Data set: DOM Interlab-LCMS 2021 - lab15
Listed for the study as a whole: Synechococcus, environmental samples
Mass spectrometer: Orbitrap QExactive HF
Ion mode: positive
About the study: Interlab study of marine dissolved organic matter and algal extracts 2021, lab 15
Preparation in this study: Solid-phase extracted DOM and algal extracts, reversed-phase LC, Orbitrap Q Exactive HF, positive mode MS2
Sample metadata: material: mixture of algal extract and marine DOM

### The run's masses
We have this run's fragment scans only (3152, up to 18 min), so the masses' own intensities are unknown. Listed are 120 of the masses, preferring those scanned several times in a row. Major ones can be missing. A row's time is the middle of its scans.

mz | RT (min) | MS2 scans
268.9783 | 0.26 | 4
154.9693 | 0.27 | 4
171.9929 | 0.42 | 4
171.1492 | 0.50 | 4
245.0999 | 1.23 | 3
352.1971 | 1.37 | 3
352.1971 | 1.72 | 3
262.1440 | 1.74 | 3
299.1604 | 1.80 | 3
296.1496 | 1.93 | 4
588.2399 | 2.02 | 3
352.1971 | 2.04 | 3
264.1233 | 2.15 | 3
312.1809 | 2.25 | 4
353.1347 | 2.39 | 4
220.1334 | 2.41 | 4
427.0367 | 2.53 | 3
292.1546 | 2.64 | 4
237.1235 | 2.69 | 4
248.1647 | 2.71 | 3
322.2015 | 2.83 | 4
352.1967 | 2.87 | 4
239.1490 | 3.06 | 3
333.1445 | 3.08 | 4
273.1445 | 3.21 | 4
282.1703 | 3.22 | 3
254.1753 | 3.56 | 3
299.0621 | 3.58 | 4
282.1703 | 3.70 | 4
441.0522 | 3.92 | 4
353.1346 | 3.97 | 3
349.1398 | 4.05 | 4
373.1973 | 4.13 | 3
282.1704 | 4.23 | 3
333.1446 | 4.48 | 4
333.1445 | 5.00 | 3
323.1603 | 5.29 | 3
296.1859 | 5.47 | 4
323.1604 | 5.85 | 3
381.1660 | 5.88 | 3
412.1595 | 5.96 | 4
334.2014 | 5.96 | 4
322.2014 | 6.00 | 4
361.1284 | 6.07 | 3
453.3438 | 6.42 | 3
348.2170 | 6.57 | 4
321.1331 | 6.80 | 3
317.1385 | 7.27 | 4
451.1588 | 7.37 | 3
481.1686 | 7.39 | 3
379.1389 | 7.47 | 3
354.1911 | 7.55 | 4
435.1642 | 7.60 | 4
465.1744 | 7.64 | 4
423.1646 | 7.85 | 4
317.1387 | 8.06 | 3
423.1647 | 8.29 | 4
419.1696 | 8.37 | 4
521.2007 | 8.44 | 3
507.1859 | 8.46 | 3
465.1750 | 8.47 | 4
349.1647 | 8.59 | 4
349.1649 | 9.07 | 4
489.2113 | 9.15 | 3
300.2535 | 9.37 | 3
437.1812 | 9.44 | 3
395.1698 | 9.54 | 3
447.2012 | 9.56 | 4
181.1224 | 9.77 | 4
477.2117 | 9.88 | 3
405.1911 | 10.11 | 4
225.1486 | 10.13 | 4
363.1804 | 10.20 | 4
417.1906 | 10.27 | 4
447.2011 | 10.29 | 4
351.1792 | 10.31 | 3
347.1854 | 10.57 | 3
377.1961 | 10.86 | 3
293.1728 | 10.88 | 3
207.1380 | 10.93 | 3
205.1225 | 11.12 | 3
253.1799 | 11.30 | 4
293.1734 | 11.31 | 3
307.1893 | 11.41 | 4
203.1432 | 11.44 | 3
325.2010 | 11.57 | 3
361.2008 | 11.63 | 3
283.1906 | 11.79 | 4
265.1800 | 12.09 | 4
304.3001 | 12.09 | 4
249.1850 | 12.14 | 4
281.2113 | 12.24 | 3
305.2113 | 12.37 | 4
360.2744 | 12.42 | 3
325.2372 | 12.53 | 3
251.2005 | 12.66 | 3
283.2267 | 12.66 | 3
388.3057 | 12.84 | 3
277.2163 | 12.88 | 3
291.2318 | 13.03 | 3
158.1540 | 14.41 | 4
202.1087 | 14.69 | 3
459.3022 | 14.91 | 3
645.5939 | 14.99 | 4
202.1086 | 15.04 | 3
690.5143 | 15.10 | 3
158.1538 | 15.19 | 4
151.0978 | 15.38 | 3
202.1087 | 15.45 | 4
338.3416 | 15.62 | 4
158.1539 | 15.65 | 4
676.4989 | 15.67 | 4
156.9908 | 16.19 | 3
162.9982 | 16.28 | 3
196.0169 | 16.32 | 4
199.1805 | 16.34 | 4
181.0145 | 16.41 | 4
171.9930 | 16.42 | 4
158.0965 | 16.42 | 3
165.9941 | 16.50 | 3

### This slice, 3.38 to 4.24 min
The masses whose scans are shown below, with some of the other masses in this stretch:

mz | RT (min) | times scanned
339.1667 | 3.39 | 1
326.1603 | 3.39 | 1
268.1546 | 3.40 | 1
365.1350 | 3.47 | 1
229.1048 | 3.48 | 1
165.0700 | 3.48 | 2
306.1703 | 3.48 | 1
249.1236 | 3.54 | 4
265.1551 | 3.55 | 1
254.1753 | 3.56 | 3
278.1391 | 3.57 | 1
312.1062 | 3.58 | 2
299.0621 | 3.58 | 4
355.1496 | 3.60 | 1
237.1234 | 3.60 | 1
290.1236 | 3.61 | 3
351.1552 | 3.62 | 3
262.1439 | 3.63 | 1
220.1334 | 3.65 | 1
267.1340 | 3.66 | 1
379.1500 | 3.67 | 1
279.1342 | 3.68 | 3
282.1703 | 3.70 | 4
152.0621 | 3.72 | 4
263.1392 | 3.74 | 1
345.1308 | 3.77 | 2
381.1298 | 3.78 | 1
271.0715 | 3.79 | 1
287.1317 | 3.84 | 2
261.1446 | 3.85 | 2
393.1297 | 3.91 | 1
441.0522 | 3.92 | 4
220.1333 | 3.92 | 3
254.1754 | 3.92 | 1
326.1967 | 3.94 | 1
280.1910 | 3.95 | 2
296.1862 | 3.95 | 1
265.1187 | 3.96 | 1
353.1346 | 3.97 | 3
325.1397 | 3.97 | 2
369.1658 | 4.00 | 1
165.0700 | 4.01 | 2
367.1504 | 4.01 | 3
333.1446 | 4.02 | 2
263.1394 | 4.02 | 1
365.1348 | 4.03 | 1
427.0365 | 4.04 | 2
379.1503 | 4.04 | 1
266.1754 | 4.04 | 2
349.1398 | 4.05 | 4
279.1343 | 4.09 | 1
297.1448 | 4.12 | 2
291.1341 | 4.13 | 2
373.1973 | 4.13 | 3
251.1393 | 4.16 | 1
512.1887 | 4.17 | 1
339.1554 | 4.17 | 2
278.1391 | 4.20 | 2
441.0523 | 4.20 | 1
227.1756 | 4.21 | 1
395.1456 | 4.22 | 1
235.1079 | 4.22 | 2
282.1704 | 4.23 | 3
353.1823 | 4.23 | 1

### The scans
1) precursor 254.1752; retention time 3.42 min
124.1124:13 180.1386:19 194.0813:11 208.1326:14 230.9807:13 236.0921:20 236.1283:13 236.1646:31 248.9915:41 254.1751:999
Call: Ion formula probably C14H24NO3+. The call may need more than this one scan.

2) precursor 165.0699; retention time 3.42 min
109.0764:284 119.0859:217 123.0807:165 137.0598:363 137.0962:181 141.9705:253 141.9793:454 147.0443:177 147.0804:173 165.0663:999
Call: Unassigned.

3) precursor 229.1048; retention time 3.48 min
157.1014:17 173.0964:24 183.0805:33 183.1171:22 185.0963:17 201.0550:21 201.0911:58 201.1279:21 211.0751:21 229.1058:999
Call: Low-mass fragments fit 157.1014 C12H13+.

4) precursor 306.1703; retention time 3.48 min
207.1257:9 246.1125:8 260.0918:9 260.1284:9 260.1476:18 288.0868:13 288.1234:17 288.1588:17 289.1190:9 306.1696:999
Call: Ion formula probably C17H24NO4+. This scan alone may not settle the call.

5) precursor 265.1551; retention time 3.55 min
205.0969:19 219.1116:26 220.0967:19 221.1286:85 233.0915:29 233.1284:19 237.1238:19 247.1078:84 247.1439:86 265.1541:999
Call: The ion is C14H21N2O3+.
Peaks: 205.0969 C11H13N2O2+ (C3H8O lost) | 220.0967 C12H14NO3+ (C2H7N lost) | 221.1286 C12H17N2O2+ (C2H4O lost) | 233.1284 C13H17N2O2+ (CH4O lost) | 237.1238 C12H17N2O3+ (C2H4 lost) | 247.1439 C14H19N2O2+ (H2O lost) | 265.1541 precursor

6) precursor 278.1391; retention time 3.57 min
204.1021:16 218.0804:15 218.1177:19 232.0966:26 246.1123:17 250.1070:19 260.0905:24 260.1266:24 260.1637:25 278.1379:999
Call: Ion formula probably C15H20NO4+.
Peaks: 204.1021 C12H14NO2+ (C3H6O2 lost) | 218.1177 C13H16NO2+ (C2H4O2 lost) | 232.0966 C13H14NO3+ (C2H6O lost) | 246.1123 C14H16NO3+ (CH4O lost) | 250.1070 C13H16NO4+ (C2H4 lost) | 278.1379 precursor

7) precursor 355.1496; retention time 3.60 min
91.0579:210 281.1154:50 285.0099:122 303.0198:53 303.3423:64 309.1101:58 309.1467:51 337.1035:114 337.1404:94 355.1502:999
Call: Ion formula probably C16H23N2O7+. Another ion of the same compound would help confirm this.

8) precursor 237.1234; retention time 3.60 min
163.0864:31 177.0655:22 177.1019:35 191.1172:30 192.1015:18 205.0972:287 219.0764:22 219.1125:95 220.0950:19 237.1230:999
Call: The ion is C12H17N2O3+.
Peaks: 163.0864 C9H11N2O+ (C3H6O2 lost) | 177.0655 C9H9N2O2+ (C3H8O lost) | 177.1019 C10H13N2O+ (C2H4O2 lost) | 192.1015 C11H14NO2+ (CH3NO lost) | 205.0972 C11H13N2O2+ (CH4O lost) | 219.1125 C12H15N2O2+ (H2O lost) | 237.1230 precursor

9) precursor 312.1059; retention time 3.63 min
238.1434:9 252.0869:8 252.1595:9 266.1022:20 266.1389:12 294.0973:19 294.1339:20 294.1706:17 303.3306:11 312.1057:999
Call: Neutral losses: CH2O2 to 266.1022.

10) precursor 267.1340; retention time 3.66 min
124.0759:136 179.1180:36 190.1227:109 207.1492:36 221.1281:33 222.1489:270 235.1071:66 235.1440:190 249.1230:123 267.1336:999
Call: Ion C13H19N2O4+, likely [M+H]+ of C13H18N2O4; structure open.

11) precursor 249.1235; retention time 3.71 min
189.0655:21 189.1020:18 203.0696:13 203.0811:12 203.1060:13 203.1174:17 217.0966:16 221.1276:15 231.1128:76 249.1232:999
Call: Ion C13H17N2O3+, likely [M+H]+ of C13H16N2O3; structure open.
Peaks: 189.0655 C10H9N2O2+ (C3H8O lost) | 189.1020 C11H13N2O+ (C2H4O2 lost) | 203.0811 C11H11N2O2+ (C2H6O lost) | 231.1128 C13H15N2O2+ (H2O lost) | 249.1232 precursor

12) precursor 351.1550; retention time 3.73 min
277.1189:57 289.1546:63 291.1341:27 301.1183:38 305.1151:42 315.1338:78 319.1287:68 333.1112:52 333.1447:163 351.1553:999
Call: Ion C17H23N2O6+, likely [M+H]+ of C17H22N2O6; structure open.
Peaks: 277.1189 C14H17N2O4+ (C3H6O2 lost) | 289.1546 C16H21N2O3+ (CH2O3 lost) | 291.1341 C15H19N2O4+ (C2H4O2 lost) | 301.1183 C16H17N2O4+ | 315.1338 C17H19N2O4+ (2 H2O lost) | 319.1287 C16H19N2O5+ (CH4O lost) | 333.1447 C17H21N2O5+ (H2O lost) | 351.1553 precursor

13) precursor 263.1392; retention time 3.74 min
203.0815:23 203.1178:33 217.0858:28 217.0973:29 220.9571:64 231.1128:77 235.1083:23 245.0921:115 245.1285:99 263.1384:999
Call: The ion is C14H19N2O3+.
Peaks: 203.0815 C11H11N2O2+ (C3H8O lost) | 203.1178 C12H15N2O+ (C2H4O2 lost) | 217.0858 C13H13O3+ (CH6N2 lost) | 217.0973 C12H13N2O2+ (C2H6O lost) | 231.1128 C13H15N2O2+ (CH4O lost) | 235.1083 C12H15N2O3+ (C2H4 lost) | 245.1285 C14H17N2O2+ (H2O lost) | 263.1384 precursor

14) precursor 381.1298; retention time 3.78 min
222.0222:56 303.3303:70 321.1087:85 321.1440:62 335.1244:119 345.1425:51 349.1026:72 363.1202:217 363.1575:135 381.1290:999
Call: Neutral losses: H2O to 363.1202, CH2O2 to 335.1244, C2H4O2 to 321.1087.

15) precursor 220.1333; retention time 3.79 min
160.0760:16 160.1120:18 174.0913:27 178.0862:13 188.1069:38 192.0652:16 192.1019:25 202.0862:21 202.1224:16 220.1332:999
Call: The ion is C13H18NO2+.
Peaks: 160.0760 C10H10NO+ (C3H8O lost) | 160.1120 C11H14N+ (C2H4O2 lost) | 174.0913 C11H12NO+ (C2H6O lost) | 178.0862 C10H12NO2+ (C3H6 lost) | 188.1069 C12H14NO+ (CH4O lost) | 192.1019 C11H14NO2+ (C2H4 lost) | 202.1224 C13H16NO+ (H2O lost) | 220.1332 precursor

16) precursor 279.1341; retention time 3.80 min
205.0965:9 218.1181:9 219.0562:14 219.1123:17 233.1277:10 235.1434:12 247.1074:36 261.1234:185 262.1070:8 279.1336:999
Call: The ion is C14H19N2O4+.
Peaks: 218.1181 C13H16NO2+ (CH3NO2 lost) | 247.1074 C13H15N2O3+ (CH4O lost) | 261.1234 C14H17N2O3+ (H2O lost) | 279.1336 precursor

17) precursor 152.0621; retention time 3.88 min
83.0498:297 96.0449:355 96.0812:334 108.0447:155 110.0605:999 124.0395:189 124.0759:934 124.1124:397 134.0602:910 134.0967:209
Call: No confident match or formula.

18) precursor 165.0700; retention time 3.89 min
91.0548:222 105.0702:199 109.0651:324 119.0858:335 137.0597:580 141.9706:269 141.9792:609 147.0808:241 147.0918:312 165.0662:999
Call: Low-mass fragments fit 91.0548 C7H7+.

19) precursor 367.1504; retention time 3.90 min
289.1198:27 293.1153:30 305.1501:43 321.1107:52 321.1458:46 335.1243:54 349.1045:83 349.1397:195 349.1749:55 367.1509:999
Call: Ion C17H23N2O7+, likely [M+H]+ of C17H22N2O7; structure open.
Peaks: 289.1198 C15H17N2O4+ (C2H6O3 lost) | 305.1501 C16H21N2O4+ (CH2O3 lost) | 321.1458 C16H21N2O5+ (CH2O2 lost) | 335.1243 C16H19N2O6+ (CH4O lost) | 349.1397 C17H21N2O6+ (H2O lost) | 367.1509 precursor

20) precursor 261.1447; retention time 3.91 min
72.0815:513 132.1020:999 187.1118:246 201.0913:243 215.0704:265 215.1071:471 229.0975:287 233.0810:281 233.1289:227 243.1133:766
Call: The ion is C11H21N2O5+. This scan alone may not settle the call.

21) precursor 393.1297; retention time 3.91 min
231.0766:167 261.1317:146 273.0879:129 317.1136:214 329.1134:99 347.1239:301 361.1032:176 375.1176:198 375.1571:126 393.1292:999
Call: Neutral losses: CH4O to 361.1032, CH2O2 to 347.1239, CH2O2 + H2O to 329.1134, C6H10O5 to 231.0766.

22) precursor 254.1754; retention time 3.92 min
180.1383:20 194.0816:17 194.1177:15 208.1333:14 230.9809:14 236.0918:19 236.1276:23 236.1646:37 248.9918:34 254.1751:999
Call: Ion formula probably C14H24NO3+. The call may need more than this one scan.

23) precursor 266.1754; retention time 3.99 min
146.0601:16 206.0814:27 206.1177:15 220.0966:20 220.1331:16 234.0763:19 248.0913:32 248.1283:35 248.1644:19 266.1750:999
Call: Ion formula probably C15H24NO3+.

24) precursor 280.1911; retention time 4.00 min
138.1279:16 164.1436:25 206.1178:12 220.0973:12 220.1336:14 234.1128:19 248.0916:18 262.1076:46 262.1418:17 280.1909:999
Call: Low-mass fragments fit 164.1436 C11H18N+, 138.1279 C9H16N+.

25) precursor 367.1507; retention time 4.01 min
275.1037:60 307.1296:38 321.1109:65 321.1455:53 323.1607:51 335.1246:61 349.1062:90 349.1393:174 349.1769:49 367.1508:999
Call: Ion formula probably C17H23N2O7+. This scan alone may not settle the call.
Peaks: 275.1037 C14H15N2O4+ (C3H8O3 lost) | 307.1296 C15H19N2O5+ (C2H4O2 lost) | 321.1455 C16H21N2O5+ (CH2O2 lost) | 323.1607 C16H23N2O5+ (CO2 lost) | 335.1246 C16H19N2O6+ (CH4O lost) | 349.1393 C17H21N2O6+ (H2O lost) | 367.1508 precursor

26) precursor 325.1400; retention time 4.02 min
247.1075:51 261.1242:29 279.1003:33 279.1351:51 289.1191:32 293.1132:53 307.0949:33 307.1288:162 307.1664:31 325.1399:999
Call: Ion formula probably C15H21N2O6+.
Peaks: 247.1075 C13H15N2O3+ (C2H6O3 lost) | 261.1242 C14H17N2O3+ (CH2O2 + H2O lost) | 279.1351 C14H19N2O4+ (CH2O2 lost) | 289.1191 C15H17N2O4+ (2 H2O lost) | 293.1132 C14H17N2O5+ (CH4O lost) | 307.1288 C15H19N2O5+ (H2O lost) | 325.1399 precursor

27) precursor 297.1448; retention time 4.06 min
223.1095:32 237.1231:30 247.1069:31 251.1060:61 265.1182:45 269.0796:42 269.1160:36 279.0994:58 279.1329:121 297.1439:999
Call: Ion formula probably C14H21N2O5+. This scan alone may not settle the call.

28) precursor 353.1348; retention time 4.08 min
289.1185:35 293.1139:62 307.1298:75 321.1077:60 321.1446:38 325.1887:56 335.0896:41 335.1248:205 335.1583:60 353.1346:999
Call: Ion formula probably C16H21N2O7+. This scan alone may not settle the call.
Peaks: 289.1185 C15H17N2O4+ (CH2O2 + H2O lost) | 293.1139 C14H17N2O5+ (C2H4O2 lost) | 307.1298 C15H19N2O5+ (CH2O2 lost) | 335.1248 C16H19N2O6+ (H2O lost) | 353.1346 precursor

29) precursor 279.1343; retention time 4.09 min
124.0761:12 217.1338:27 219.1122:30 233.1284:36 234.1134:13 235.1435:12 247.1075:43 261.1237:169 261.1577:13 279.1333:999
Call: Ion formula probably C14H19N2O4+.
Peaks: 124.0761 C7H10NO+ (C7H9NO3 lost) | 217.1338 C13H17N2O+ (CH2O3 lost) | 233.1284 C13H17N2O2+ (CH2O2 lost) | 234.1134 C13H16NO3+ (CH3NO lost) | 247.1075 C13H15N2O3+ (CH4O lost) | 261.1237 C14H17N2O3+ (H2O lost) | 279.1333 precursor

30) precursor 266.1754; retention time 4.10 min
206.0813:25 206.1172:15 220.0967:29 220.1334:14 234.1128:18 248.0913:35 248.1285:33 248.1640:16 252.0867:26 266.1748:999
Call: Ion formula probably C15H24NO3+.

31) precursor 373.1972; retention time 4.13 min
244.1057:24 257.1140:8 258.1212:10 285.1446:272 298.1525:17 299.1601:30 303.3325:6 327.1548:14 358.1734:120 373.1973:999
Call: Ion C17H29N2O7+, likely [M+H]+ of C17H28N2O7; structure open. Likely class: Carboxylic acids and derivatives.
Peaks: 285.1446 C13H21N2O5+ (C4H8O2 lost) | 299.1601 C14H23N2O5+ (C3H6O2 lost) | 327.1548 C15H23N2O6+ (C2H6O lost) | 358.1734 C16H26N2O7+• | 373.1973 precursor

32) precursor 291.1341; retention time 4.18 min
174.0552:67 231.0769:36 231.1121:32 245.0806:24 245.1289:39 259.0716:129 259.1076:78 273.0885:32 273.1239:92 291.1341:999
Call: Ion C15H19N2O4+, likely [M+H]+ of C15H18N2O4; structure open.
Ranked candidates for C15H18N2O4 [M+H]+: 0.10 COCCCN1C(=O)C(O)=C(C(C)=O)C1c1ccccn1 | 0.90 something else
Peaks: 174.0552 C10H8NO2+ (C5H11NO2 lost) | 231.0769 C12H11N2O3+ (C3H8O lost) | 245.0806 C14H13O4+ (CH6N2 lost) | 245.1289 C14H17N2O2+ (CH2O2 lost) | 259.1076 C14H15N2O3+ (CH4O lost) | 273.1239 C15H17N2O3+ (H2O lost) | 291.1341 precursor

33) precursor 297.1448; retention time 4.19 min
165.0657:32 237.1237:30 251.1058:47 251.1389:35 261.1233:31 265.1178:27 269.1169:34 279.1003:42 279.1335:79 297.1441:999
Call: Ion formula probably C14H21N2O5+. This scan alone may not settle the call.

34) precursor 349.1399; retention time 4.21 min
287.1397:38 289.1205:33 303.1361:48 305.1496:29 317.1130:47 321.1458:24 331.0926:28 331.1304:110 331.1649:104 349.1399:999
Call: The ion is C17H21N2O6+. This scan alone may not settle the call.
Peaks: 287.1397 C16H19N2O3+ (CH2O3 lost) | 305.1496 C16H21N2O4+ (CO2 lost) | 317.1130 C16H17N2O5+ (CH4O lost) | 321.1458 C16H21N2O5+ (CO lost) | 331.1304 C17H19N2O5+ (H2O lost) | 349.1399 precursor

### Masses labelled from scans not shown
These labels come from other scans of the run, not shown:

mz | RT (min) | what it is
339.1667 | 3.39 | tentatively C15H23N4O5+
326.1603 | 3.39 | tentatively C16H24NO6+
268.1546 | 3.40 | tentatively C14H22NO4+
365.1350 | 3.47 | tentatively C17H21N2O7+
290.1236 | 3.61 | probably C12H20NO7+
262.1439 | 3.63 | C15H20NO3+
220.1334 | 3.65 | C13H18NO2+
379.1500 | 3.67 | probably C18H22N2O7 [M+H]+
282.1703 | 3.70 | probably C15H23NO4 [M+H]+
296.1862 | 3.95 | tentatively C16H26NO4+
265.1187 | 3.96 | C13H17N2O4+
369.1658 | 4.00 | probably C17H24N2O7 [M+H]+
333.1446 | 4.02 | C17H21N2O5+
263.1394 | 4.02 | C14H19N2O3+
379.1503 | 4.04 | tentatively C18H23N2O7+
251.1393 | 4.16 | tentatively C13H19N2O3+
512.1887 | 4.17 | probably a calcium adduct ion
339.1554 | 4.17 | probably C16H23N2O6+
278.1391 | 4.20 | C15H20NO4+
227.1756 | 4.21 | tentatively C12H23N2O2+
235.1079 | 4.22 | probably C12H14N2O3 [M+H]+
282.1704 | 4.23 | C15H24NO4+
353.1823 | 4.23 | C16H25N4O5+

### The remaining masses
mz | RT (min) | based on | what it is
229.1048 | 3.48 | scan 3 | unknown
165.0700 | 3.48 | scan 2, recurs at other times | unknown (perhaps background, or a peak's tail)
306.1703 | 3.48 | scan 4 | tentatively C17H24NO4+
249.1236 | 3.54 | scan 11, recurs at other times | probably C13H16N2O3 [M+H]+ (perhaps background, or a peak's tail)
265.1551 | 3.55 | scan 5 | C14H21N2O3+
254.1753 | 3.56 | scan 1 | tentatively C14H24NO3+
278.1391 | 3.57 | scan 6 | tentatively C15H20NO4+
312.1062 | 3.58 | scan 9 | unknown
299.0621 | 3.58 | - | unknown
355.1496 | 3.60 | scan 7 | tentatively C16H23N2O7+
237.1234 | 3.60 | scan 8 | C12H17N2O3+
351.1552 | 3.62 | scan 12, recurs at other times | probably C17H22N2O6 [M+H]+ (perhaps background, or a peak's tail)
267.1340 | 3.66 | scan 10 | probably C13H18N2O4 [M+H]+
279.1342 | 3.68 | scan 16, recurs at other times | C14H19N2O4+ (perhaps background, or a peak's tail)
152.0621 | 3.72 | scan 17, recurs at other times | unknown (perhaps background, or a peak's tail)
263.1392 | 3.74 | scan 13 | C14H19N2O3+
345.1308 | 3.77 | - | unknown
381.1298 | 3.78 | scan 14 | unknown
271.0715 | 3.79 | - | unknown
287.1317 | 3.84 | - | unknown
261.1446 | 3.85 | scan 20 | probably C11H21N2O5+
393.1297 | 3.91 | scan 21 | unknown
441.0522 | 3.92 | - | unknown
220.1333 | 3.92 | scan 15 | C13H18NO2+
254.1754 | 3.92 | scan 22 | tentatively C14H24NO3+
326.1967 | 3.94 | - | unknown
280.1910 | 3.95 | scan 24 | unknown
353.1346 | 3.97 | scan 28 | tentatively C16H21N2O7+
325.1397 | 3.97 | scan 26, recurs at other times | tentatively C15H21N2O6+ (perhaps background, or a peak's tail)
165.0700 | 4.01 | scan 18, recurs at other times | unknown (perhaps background, or a peak's tail)
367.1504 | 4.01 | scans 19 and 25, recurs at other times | probably C17H22N2O7 [M+H]+ (perhaps background, or a peak's tail)
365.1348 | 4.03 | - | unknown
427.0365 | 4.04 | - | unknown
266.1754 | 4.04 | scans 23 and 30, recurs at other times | tentatively C15H24NO3+ (perhaps background, or a peak's tail)
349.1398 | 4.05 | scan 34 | probably C17H21N2O6+
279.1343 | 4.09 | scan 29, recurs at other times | tentatively C14H19N2O4+ (perhaps background, or a peak's tail)
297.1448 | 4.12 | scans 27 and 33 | tentatively C14H21N2O5+
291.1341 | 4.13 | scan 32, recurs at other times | probably C15H18N2O4 [M+H]+ (perhaps background, or a peak's tail)
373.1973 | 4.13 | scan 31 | probably C17H28N2O7 [M+H]+
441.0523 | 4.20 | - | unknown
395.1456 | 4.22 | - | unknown